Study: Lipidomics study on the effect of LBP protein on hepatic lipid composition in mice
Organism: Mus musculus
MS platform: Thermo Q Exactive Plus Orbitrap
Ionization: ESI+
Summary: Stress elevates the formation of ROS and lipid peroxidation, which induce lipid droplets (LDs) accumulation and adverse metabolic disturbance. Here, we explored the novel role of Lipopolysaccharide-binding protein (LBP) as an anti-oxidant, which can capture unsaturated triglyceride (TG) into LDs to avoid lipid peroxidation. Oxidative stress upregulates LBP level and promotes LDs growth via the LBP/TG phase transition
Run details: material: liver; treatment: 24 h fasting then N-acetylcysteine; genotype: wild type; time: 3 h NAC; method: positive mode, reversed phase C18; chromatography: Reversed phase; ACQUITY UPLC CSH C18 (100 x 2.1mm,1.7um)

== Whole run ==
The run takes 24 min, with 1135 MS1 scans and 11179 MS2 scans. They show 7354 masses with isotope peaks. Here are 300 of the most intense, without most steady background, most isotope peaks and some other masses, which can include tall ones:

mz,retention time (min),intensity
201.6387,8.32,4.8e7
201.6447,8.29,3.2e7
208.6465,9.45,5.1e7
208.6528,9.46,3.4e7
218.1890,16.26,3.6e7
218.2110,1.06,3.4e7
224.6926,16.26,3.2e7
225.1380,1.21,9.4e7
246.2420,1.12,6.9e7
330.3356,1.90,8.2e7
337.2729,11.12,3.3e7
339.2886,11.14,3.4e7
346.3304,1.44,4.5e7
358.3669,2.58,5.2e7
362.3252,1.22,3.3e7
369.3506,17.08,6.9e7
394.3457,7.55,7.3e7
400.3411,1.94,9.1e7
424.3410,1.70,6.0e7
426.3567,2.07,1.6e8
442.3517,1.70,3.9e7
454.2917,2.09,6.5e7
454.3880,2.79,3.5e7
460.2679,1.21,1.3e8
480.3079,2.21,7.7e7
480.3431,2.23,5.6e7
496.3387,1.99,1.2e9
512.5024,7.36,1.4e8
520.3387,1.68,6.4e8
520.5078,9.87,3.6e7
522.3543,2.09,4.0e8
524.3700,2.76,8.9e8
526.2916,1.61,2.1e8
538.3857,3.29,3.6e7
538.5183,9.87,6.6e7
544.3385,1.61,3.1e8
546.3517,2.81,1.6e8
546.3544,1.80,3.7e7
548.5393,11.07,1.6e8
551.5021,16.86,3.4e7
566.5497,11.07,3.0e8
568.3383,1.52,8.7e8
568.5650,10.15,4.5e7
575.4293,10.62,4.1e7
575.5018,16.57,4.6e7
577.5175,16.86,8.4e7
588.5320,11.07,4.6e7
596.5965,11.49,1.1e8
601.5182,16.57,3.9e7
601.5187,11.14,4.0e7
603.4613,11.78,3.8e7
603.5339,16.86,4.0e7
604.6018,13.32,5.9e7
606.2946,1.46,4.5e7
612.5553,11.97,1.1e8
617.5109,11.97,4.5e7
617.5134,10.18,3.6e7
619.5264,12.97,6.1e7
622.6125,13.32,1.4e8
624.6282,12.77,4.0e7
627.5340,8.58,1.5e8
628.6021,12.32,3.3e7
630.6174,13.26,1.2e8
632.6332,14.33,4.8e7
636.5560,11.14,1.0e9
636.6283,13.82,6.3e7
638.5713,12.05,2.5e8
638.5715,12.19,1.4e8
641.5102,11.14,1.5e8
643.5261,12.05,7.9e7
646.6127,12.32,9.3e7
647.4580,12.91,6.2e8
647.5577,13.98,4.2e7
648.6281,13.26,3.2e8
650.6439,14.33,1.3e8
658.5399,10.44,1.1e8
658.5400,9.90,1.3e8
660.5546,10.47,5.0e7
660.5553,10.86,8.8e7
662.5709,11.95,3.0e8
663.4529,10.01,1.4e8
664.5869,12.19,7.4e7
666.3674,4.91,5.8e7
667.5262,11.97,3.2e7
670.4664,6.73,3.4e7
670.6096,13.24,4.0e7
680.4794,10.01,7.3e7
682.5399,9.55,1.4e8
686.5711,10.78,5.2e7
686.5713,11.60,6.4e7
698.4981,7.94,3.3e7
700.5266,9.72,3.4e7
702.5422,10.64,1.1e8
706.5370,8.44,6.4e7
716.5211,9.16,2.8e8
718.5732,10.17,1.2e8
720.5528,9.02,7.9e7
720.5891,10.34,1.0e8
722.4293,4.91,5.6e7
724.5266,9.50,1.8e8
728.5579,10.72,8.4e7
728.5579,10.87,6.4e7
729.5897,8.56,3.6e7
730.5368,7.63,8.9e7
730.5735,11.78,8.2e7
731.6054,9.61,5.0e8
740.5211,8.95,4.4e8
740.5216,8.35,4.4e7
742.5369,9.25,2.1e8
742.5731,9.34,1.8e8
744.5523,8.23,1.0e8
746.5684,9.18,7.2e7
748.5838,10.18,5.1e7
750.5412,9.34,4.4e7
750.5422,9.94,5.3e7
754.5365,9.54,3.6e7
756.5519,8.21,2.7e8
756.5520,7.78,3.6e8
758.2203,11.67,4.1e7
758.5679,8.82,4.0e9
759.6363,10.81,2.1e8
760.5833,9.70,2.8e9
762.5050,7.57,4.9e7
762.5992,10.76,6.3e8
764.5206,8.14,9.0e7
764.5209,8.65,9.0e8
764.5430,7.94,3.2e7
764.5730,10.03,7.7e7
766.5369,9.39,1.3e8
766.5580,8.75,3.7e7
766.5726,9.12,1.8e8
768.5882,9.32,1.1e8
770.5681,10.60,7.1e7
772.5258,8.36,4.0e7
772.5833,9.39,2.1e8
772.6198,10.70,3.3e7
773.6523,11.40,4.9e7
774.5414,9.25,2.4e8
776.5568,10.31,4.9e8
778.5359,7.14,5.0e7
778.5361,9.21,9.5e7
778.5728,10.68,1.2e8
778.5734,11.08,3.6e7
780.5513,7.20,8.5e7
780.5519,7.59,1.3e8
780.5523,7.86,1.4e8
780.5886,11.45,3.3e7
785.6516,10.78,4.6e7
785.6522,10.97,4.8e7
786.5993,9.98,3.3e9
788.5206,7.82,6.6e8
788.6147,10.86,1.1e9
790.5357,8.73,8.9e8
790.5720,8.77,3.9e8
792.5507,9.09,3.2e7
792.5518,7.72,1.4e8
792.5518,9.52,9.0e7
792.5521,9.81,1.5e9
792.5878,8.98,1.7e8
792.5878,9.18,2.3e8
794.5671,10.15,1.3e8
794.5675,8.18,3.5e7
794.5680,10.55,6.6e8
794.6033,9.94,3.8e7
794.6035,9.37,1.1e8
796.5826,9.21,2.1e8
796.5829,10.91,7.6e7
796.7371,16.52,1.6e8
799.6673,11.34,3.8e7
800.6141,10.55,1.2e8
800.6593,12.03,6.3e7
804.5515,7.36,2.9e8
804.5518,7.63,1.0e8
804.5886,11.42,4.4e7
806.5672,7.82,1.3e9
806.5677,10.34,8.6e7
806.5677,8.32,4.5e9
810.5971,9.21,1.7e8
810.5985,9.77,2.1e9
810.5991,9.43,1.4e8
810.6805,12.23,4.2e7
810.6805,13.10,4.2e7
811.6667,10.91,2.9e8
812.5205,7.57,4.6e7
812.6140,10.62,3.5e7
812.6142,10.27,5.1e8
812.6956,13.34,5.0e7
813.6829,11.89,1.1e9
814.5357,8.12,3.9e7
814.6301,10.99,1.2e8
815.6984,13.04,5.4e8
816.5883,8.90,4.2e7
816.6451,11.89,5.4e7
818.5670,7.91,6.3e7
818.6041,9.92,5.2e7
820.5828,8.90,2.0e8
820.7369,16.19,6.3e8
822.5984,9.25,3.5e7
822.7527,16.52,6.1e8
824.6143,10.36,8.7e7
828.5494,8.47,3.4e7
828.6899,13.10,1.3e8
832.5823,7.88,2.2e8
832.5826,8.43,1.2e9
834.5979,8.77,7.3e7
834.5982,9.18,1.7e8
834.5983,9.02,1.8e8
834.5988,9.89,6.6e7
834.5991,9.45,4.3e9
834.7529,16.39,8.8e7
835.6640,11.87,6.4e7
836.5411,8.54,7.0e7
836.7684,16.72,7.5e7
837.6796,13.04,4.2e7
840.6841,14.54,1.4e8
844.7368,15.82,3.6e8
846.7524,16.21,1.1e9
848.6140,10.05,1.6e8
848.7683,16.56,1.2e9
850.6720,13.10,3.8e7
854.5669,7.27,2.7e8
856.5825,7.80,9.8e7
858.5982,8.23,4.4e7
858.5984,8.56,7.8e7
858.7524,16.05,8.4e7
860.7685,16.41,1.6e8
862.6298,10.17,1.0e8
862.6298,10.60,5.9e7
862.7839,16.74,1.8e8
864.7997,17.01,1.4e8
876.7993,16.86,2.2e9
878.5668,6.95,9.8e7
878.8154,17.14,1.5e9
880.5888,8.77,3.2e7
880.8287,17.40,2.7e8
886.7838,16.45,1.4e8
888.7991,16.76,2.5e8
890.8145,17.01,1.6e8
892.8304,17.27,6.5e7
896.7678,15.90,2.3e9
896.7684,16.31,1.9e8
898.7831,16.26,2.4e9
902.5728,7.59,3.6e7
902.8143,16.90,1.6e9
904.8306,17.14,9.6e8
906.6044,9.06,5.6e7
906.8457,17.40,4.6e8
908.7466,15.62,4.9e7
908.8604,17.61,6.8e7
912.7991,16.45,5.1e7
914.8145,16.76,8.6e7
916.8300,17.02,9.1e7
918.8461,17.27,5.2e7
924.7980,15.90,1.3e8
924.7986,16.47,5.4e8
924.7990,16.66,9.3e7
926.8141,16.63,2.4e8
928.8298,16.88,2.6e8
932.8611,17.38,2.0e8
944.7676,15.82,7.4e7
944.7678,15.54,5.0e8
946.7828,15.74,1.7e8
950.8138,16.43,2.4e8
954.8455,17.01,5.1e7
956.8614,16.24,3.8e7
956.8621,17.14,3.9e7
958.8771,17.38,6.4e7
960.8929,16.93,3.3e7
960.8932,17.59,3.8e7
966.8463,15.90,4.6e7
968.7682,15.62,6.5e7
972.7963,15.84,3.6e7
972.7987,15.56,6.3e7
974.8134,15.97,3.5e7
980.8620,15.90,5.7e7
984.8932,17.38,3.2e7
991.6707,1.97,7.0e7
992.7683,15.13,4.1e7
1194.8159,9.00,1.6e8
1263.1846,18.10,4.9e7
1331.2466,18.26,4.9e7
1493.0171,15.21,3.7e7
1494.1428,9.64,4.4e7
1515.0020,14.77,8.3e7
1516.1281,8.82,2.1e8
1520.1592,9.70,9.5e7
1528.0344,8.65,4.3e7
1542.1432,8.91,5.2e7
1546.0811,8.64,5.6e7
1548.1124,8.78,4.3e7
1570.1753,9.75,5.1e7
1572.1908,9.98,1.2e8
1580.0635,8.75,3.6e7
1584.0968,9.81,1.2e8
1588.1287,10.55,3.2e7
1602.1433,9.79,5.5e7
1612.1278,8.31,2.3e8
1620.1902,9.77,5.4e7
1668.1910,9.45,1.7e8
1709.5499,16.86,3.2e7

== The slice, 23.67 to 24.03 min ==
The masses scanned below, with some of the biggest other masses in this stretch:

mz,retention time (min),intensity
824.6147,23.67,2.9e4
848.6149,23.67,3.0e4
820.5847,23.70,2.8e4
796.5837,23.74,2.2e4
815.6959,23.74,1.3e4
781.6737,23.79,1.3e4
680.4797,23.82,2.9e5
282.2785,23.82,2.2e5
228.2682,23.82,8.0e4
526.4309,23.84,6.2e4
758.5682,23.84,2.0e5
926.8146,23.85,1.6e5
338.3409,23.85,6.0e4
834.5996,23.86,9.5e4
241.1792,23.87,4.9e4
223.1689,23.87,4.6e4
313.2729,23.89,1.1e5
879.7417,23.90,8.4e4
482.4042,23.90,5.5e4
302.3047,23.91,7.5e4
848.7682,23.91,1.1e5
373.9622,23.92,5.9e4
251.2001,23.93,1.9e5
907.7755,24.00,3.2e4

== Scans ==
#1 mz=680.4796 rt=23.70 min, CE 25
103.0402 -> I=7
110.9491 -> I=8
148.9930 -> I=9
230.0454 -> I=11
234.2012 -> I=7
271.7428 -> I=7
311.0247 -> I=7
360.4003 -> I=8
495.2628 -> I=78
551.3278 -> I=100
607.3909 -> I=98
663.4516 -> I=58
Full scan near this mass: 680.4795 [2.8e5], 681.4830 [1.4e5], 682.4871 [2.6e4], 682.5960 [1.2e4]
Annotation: Likely Tris(2,4-di-tert-butylphenyl)phosphate, CC(C)(C)c1ccc(OP(=O)(Oc2ccc(C(C)(C)C)cc2C(C)(C)C)Oc2ccc(C(C)(C)C)cc2C(C)(C)C)c(C(C)(C)C)c1 or a close isomer (C42H63O4P, [M+NH4]+). (p = 0.75). Likely class: Organic phosphoric acids and derivatives.
Peak formulas, by exact mass:
- 551.3278 = C34H48O4P+
- 607.3909 = C38H56O4P+ (loss of C4H11N)
Candidates for C42H63O4P [M+NH4]+, with the chance of each:
- Tris(2,4-di-tert-butylphenyl)phosphate, CC(C)(C)c1ccc(OP(=O)(Oc2ccc(C(C)(C)C)cc2C(C)(C)C)Oc2ccc(C(C)(C)C)cc2C(C)(C)C)c(C(C)(C)C)c1, p=0.36
- tris(3,5-ditert-butylphenyl) phosphate, CC(C)(C)c1cc(OP(=O)(Oc2cc(C(C)(C)C)cc(C(C)(C)C)c2)Oc2cc(C(C)(C)C)cc(C(C)(C)C)c2)cc(C(C)(C)C)c1, p=0.04
- other, p=0.60

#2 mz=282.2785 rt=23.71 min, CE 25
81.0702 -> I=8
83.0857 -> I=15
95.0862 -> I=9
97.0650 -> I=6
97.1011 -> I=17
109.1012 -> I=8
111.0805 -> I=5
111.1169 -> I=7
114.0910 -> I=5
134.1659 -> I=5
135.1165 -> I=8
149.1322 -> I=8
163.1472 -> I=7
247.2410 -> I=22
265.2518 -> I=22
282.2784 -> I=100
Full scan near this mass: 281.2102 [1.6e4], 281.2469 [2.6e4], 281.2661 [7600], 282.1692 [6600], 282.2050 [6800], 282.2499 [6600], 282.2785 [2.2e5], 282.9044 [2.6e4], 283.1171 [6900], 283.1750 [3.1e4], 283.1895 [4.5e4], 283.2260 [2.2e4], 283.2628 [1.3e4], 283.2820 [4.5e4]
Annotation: The ion is C18H36NO+. (p = 1.00). Likely class: Fatty Acyls.
Peak formulas, by exact mass:
- 81.0702 = C6H9+
- 83.0857 = C6H11+
- 95.0862 = C7H11+
- 97.0650 = C6H9O+
- 97.1011 = C7H13+
- 109.1012 = C8H13+
- 111.0805 = C7H11O+
- 111.1169 = C8H15+
- 114.0910 = C6H12NO+
- 135.1165 = C10H15+
- 149.1322 = C11H17+
- 282.2784 = precursor

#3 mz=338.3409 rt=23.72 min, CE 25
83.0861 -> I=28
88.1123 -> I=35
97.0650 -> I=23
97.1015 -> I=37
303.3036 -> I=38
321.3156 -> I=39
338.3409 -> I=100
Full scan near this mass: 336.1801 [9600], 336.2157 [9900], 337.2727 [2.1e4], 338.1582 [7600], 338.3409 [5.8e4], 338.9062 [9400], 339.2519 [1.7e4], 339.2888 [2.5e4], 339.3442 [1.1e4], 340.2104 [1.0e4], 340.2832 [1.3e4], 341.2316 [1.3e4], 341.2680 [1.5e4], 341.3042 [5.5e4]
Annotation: Probably FA 22:1 amide, C22H43NO, as [M+H]+. (p = 0.78).
Peak formulas, by exact mass:
- 83.0861 = C6H11+
- 88.1123 = C5H14N+
- 97.0650 = C6H9O+
- 97.1015 = C7H13+
- 321.3156 = C22H41O+ (loss of NH3)
- 338.3409 = precursor

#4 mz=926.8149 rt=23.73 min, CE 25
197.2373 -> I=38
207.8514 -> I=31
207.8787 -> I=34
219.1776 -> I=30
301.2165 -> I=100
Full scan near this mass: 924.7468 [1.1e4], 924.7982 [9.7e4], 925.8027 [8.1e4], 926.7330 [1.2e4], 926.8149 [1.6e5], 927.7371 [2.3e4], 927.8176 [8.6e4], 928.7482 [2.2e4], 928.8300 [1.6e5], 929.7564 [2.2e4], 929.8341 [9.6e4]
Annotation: C59H108NO6+; most likely C59H104O6 as [M+NH4]+. No structure assigned.

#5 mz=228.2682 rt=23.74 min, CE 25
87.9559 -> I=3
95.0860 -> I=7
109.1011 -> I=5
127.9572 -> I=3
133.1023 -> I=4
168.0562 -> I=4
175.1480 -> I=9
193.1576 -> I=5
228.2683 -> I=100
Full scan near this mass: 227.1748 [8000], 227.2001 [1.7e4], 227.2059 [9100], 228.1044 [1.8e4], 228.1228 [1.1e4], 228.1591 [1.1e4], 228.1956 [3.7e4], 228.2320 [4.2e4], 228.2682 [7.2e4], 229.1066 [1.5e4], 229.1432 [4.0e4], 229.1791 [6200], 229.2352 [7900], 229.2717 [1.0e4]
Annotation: The ion is C15H34N+. A better scan would help confirm this. The spectrum may be mixed.

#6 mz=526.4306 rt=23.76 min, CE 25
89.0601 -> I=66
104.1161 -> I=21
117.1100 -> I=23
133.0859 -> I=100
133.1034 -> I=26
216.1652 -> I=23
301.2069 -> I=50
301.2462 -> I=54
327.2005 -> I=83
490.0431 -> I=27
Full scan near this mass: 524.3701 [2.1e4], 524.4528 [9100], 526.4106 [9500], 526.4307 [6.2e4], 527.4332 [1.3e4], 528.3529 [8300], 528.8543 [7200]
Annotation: Best ion formula, uncertain: C27H60NO8+. (p = 0.59).
Peak formulas, by exact mass:
- 327.2005 = C14H31O8+
Candidates for C27H56O8 [M+NH4]+, with the chance of each:
- CCCCCCCCCCCCCOCCOCCOCCOCCOCCOCCOCCO, p=0.15
- other, p=0.85

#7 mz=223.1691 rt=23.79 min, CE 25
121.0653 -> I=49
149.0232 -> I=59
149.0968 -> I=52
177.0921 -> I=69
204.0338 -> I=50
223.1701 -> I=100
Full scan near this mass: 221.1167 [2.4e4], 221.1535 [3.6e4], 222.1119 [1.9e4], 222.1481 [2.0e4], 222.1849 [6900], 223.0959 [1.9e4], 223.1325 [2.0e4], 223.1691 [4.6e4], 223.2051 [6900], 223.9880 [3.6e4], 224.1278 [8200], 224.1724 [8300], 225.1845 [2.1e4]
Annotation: Best ion formula, uncertain: C14H23O2+. A better scan would help confirm this. The spectrum may be mixed.

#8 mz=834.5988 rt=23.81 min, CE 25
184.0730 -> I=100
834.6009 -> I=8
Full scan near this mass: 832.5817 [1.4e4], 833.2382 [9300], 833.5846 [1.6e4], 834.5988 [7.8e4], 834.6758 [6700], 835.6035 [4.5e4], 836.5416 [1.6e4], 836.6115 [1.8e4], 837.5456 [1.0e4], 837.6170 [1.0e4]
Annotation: phosphatidylcholine; PC 40:6; C48H84NO8P; [M+H]+. Only the total of carbons and double bonds is known.
Peak formulas, by exact mass:
- 184.0730 = C5H15NO4P+
- 834.6009 = precursor

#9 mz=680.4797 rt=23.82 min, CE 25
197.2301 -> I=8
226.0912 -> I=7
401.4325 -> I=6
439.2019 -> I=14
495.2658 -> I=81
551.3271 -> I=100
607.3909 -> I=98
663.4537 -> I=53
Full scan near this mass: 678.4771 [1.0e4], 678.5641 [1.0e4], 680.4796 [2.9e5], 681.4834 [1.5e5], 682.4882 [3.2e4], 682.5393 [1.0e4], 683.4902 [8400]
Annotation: Likely Tris(2,4-di-tert-butylphenyl)phosphate, CC(C)(C)c1ccc(OP(=O)(Oc2ccc(C(C)(C)C)cc2C(C)(C)C)Oc2ccc(C(C)(C)C)cc2C(C)(C)C)c(C(C)(C)C)c1 or a close isomer (C42H63O4P, [M+NH4]+). (p = 0.76). Likely class: Organic phosphoric acids and derivatives.
Peak formulas, by exact mass:
- 495.2658 = C30H40O4P+
- 551.3271 = C34H48O4P+
- 607.3909 = C38H56O4P+ (loss of C4H11N)
- 663.4537 = C42H64O4P+ (loss of NH3)
Candidates for C42H63O4P [M+NH4]+, with the chance of each:
- Tris(2,4-di-tert-butylphenyl)phosphate, CC(C)(C)c1ccc(OP(=O)(Oc2ccc(C(C)(C)C)cc2C(C)(C)C)Oc2ccc(C(C)(C)C)cc2C(C)(C)C)c(C(C)(C)C)c1, p=0.36
- tris(3,5-ditert-butylphenyl) phosphate, CC(C)(C)c1cc(OP(=O)(Oc2cc(C(C)(C)C)cc(C(C)(C)C)c2)Oc2cc(C(C)(C)C)cc(C(C)(C)C)c2)cc(C(C)(C)C)c1, p=0.04
- other, p=0.60

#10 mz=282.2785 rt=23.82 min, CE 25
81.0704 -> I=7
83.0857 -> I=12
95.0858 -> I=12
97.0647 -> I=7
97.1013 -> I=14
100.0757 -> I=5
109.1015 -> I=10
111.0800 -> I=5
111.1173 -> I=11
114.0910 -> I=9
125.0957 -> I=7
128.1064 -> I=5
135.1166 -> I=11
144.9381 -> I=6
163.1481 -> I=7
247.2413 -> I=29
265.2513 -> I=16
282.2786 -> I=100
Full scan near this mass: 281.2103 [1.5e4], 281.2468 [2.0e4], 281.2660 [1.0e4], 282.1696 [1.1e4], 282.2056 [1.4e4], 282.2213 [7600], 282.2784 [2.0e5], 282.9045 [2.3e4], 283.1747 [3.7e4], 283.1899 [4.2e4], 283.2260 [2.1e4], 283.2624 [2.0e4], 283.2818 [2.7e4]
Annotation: C18H36NO+; most likely C18H35NO as [M+H]+. No structure assigned. (p = 0.75). Likely class: Fatty Acyls.
Peak formulas, by exact mass:
- 81.0704 = C6H9+
- 83.0857 = C6H11+
- 95.0858 = C7H11+
- 97.0647 = C6H9O+
- 97.1013 = C7H13+
- 100.0757 = C5H10NO+
- 109.1015 = C8H13+
- 111.0800 = C7H11O+
- 111.1173 = C8H15+
- 114.0910 = C6H12NO+
- 125.0957 = C8H13O+
- 128.1064 = C7H14NO+
- 135.1166 = C10H15+
- 247.2413 = C18H31+ (loss of H2O + NH3)
- 282.2786 = precursor

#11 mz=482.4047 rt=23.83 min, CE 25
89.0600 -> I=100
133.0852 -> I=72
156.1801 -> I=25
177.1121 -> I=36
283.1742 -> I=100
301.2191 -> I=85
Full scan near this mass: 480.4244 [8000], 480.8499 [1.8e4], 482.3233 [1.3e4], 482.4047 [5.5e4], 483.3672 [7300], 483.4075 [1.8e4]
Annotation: The ion is C25H56NO7+. A better scan would help confirm this.

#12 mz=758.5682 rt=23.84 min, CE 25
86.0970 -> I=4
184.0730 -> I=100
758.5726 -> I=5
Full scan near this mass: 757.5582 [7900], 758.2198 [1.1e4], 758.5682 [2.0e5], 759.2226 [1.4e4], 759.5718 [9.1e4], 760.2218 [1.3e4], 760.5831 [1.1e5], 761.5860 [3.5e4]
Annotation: Lipid: PC 34:2 (C42H80NO8P, [M+H]+).
Peak formulas, by exact mass:
- 86.0970 = C5H12N+
- 184.0730 = C5H15NO4P+
- 758.5726 = precursor

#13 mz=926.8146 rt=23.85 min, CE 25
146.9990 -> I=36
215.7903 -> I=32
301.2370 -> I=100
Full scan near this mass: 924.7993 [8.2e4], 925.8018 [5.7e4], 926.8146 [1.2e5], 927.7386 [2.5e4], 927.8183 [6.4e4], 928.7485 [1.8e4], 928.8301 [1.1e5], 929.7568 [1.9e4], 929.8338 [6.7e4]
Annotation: Best ion formula, uncertain: C59H108NO6+.
Peak formulas, by exact mass:
- 301.2370 = C17H33O4+

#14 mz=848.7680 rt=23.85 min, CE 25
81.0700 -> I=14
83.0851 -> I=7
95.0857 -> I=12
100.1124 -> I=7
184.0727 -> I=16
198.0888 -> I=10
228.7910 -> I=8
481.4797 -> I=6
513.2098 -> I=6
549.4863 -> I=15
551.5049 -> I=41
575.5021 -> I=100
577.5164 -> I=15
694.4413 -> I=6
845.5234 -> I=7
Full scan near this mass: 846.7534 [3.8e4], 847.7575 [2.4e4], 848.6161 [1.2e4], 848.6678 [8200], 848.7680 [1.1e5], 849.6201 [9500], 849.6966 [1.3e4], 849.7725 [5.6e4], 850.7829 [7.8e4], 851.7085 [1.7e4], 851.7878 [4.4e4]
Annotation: Lipid: TG 50:2 (C53H98O6, [M+NH4]+).
Peak formulas, by exact mass:
- 81.0700 = C6H9+
- 83.0851 = C6H11+
- 95.0857 = C7H11+
- 100.1124 = C6H14N+
- 549.4863 = C35H65O4+
- 551.5049 = C35H67O4+
- 575.5021 = C37H67O4+

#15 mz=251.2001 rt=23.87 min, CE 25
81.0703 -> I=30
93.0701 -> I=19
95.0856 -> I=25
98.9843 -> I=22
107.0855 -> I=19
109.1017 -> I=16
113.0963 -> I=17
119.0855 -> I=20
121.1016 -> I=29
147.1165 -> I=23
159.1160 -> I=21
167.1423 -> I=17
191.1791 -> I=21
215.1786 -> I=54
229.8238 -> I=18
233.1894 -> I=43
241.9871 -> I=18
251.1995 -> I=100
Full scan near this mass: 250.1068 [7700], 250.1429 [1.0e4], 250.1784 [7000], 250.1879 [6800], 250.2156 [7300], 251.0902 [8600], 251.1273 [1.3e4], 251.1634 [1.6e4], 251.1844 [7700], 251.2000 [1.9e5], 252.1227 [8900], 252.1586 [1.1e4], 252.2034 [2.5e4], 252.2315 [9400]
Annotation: Mass differences fit H2O to 233.1894, C2H4O2 to 191.1791. Fragments with one fitting formula: 147.1165 C11H15+, 121.1016 C9H13+, 119.0855 C9H11+, 113.0963 C7H13O+, 109.1017 C8H13+, 107.0855 C8H11+, 95.0856 C7H11+, 93.0701 C7H9+, 81.0703 C6H9+.

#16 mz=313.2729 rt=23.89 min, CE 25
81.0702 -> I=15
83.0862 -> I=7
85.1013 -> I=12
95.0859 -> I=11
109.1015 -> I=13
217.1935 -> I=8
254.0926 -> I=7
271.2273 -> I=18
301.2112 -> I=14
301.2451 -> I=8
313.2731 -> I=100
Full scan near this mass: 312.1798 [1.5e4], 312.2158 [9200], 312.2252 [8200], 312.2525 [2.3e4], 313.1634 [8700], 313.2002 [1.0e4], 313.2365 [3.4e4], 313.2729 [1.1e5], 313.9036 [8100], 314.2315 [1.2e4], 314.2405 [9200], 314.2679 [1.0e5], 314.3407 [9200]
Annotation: The ion is C19H37O3+. Possibly formed in the source. (p = 0.99).
Peak formulas, by exact mass:
- 81.0702 = C6H9+
- 83.0862 = C6H11+
- 85.1013 = C6H13+
- 95.0859 = C7H11+
- 109.1015 = C8H13+
- 271.2273 = C16H31O3+ (loss of C3H6)
- 313.2731 = precursor

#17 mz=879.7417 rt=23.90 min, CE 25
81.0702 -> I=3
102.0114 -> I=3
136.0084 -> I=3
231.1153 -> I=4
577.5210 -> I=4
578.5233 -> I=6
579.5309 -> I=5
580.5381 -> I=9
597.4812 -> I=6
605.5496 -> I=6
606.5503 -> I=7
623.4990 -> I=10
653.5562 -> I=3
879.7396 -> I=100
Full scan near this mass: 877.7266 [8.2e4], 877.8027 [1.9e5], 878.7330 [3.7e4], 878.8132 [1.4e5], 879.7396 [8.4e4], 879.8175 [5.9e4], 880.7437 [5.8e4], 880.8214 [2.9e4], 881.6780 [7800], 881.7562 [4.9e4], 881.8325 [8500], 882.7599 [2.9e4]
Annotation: The ion is C55H100NaO6+. A better scan would help confirm this.

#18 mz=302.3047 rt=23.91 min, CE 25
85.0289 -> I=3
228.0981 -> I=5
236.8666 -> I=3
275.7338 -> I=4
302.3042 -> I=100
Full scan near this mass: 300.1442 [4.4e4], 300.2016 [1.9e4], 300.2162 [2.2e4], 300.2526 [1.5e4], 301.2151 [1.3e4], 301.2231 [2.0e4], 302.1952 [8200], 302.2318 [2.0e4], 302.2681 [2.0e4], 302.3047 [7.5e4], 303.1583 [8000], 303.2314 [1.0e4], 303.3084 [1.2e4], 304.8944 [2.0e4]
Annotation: Best ion formula, uncertain: C18H40NO2+.

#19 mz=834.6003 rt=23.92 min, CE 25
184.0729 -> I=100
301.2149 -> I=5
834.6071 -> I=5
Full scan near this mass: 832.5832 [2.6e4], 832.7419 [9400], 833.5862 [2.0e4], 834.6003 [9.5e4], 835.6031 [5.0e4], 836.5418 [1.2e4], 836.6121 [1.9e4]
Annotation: Fragments are those of a phosphatidylcholine. Mass fits PC 40:6, C48H84NO8P, as [M+H]+.
Peak formulas, by exact mass:
- 184.0729 = C5H15NO4P+
- 834.6071 = precursor

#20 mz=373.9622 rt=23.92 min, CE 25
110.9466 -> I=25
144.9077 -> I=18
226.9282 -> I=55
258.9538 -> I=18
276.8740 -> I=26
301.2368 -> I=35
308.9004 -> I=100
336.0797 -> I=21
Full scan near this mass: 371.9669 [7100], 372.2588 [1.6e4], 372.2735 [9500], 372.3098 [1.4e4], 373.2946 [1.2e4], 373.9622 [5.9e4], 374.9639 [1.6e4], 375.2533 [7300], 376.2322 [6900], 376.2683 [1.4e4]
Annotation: Reads as inorganic or metal-containing ion. (p = 0.65)

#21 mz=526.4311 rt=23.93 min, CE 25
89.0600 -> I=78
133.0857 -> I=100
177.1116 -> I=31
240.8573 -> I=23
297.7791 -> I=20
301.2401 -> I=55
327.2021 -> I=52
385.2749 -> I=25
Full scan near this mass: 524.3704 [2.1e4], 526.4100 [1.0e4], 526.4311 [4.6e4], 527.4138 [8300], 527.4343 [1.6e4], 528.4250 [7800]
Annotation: C27H60NO8+; most likely C27H56O8 as [M+NH4]+. No structure assigned. (p = 0.94). Likely class: Organooxygen compounds.
Peak formulas, by exact mass:
- 327.2021 = C14H31O8+
Candidates for C27H56O8 [M+NH4]+, with the chance of each:
- CCCCCCCCCCCCCOCCOCCOCCOCCOCCOCCOCCO, p=0.19
- CCCCCCCCCCCC(C)OCCOCCOCCOCCOCCOCCOCCO (in silico), p=0.10
- other, p=0.71

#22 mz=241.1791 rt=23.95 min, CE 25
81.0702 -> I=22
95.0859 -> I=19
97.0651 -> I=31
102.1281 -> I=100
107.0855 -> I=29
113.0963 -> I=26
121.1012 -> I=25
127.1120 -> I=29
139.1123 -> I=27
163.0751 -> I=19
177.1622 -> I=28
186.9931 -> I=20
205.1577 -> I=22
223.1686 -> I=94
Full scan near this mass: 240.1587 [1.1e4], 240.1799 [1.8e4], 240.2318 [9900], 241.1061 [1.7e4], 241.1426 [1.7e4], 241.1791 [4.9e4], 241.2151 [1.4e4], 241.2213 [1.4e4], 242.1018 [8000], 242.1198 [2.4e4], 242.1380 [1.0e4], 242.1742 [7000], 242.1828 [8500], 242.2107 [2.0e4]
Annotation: The ion is C14H25O3+. (p = 0.99) The spectrum may be mixed.
Peak formulas, by exact mass:
- 81.0702 = C6H9+
- 95.0859 = C7H11+
- 97.0651 = C6H9O+
- 107.0855 = C8H11+
- 113.0963 = C7H13O+
- 121.1012 = C9H13+
- 127.1120 = C8H15O+
- 139.1123 = C9H15O+
- 223.1686 = C14H23O2+ (loss of H2O)

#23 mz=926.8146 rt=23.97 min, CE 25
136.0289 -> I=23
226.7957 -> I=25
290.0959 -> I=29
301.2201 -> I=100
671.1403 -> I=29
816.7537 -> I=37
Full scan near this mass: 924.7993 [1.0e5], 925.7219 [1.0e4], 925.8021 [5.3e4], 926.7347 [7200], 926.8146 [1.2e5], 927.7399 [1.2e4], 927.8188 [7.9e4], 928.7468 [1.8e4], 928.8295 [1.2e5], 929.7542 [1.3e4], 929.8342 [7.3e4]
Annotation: Best ion formula, uncertain: C59H108NO6+.

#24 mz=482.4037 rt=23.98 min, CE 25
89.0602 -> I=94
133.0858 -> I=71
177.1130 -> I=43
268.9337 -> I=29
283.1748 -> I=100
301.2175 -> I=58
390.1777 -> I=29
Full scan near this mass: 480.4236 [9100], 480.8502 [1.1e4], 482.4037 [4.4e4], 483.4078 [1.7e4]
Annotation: Tentatively CCCCCCCCCCCCCOCCOCCOCCOCCOCCOCCO or a related isomer (C25H52O7, [M+NH4]+). (p = 0.51). Likely class: Organooxygen compounds.
Peak formulas, by exact mass:
- 283.1748 = C12H27O7+
Candidates for C25H52O7 [M+NH4]+, with the chance of each:
- CCCCCCCCCCCCCOCCOCCOCCOCCOCCOCCO, p=0.31
- other, p=0.69

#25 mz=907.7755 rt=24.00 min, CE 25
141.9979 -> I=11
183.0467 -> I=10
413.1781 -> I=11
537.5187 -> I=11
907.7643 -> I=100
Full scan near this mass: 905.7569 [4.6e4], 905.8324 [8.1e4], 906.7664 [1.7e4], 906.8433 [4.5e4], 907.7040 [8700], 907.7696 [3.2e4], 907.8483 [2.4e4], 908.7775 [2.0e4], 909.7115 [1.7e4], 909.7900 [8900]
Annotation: Best ion formula, uncertain: C57H104NaO6+. A better scan would help confirm this. The spectrum may be mixed.

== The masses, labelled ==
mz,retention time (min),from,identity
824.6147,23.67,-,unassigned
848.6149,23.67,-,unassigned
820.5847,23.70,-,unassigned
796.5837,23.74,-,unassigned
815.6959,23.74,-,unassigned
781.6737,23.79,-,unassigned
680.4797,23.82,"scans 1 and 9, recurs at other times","likely Tris(2,4-di-tert-butylphenyl)phosphate or an isomer, C42H63O4P [M+NH4]+, usually a lab contaminant (perhaps background, or a peak's tail)"
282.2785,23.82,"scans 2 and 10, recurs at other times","probably C18H35NO [M+H]+ (perhaps background, or a peak's tail)"
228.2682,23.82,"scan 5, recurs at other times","probably C15H34N+ (the spectrum may be mixed) (perhaps background, or a peak's tail)"
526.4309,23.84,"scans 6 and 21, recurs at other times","probably C27H56O8 [M+NH4]+ (perhaps background, or a peak's tail)"
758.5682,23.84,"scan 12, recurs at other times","PC 34:2, C42H80NO8P [M+H]+ (perhaps background, or a peak's tail)"
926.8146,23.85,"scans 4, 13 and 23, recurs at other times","probably C59H104O6 [M+NH4]+ (perhaps background, or a peak's tail)"
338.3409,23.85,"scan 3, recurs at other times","likely FA 22:1 amide, C22H43NO [M+H]+, usually a lab contaminant (perhaps background, or a peak's tail)"
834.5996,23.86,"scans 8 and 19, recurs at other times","PC 40:6, C48H84NO8P [M+H]+ (perhaps background, or a peak's tail)"
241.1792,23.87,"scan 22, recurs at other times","C14H25O3+ (the spectrum may be mixed) (perhaps background, or a peak's tail)"
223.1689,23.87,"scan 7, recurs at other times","tentatively C14H23O2+ (the spectrum may be mixed) (perhaps background, or a peak's tail)"
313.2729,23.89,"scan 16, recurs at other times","C19H37O3+ (perhaps background, or a peak's tail)"
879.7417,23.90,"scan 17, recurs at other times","probably C55H100NaO6+ (perhaps background, or a peak's tail)"
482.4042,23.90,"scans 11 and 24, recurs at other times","tentatively CCCCCCCCCCCCCOCCOCCOCCOCCOCCOCCO or an isomer, C25H52O7 [M+NH4]+, usually a lab contaminant (perhaps background, or a peak's tail)"
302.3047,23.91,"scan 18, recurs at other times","tentatively C18H40NO2+ (perhaps background, or a peak's tail)"
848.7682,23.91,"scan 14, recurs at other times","TG 50:2, C53H98O6 [M+NH4]+ (perhaps background, or a peak's tail)"
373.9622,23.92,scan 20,probably an inorganic or metal-containing ion
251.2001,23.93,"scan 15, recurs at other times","unassigned (perhaps background, or a peak's tail)"
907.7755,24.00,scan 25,tentatively C57H104NaO6+ (the spectrum may be mixed)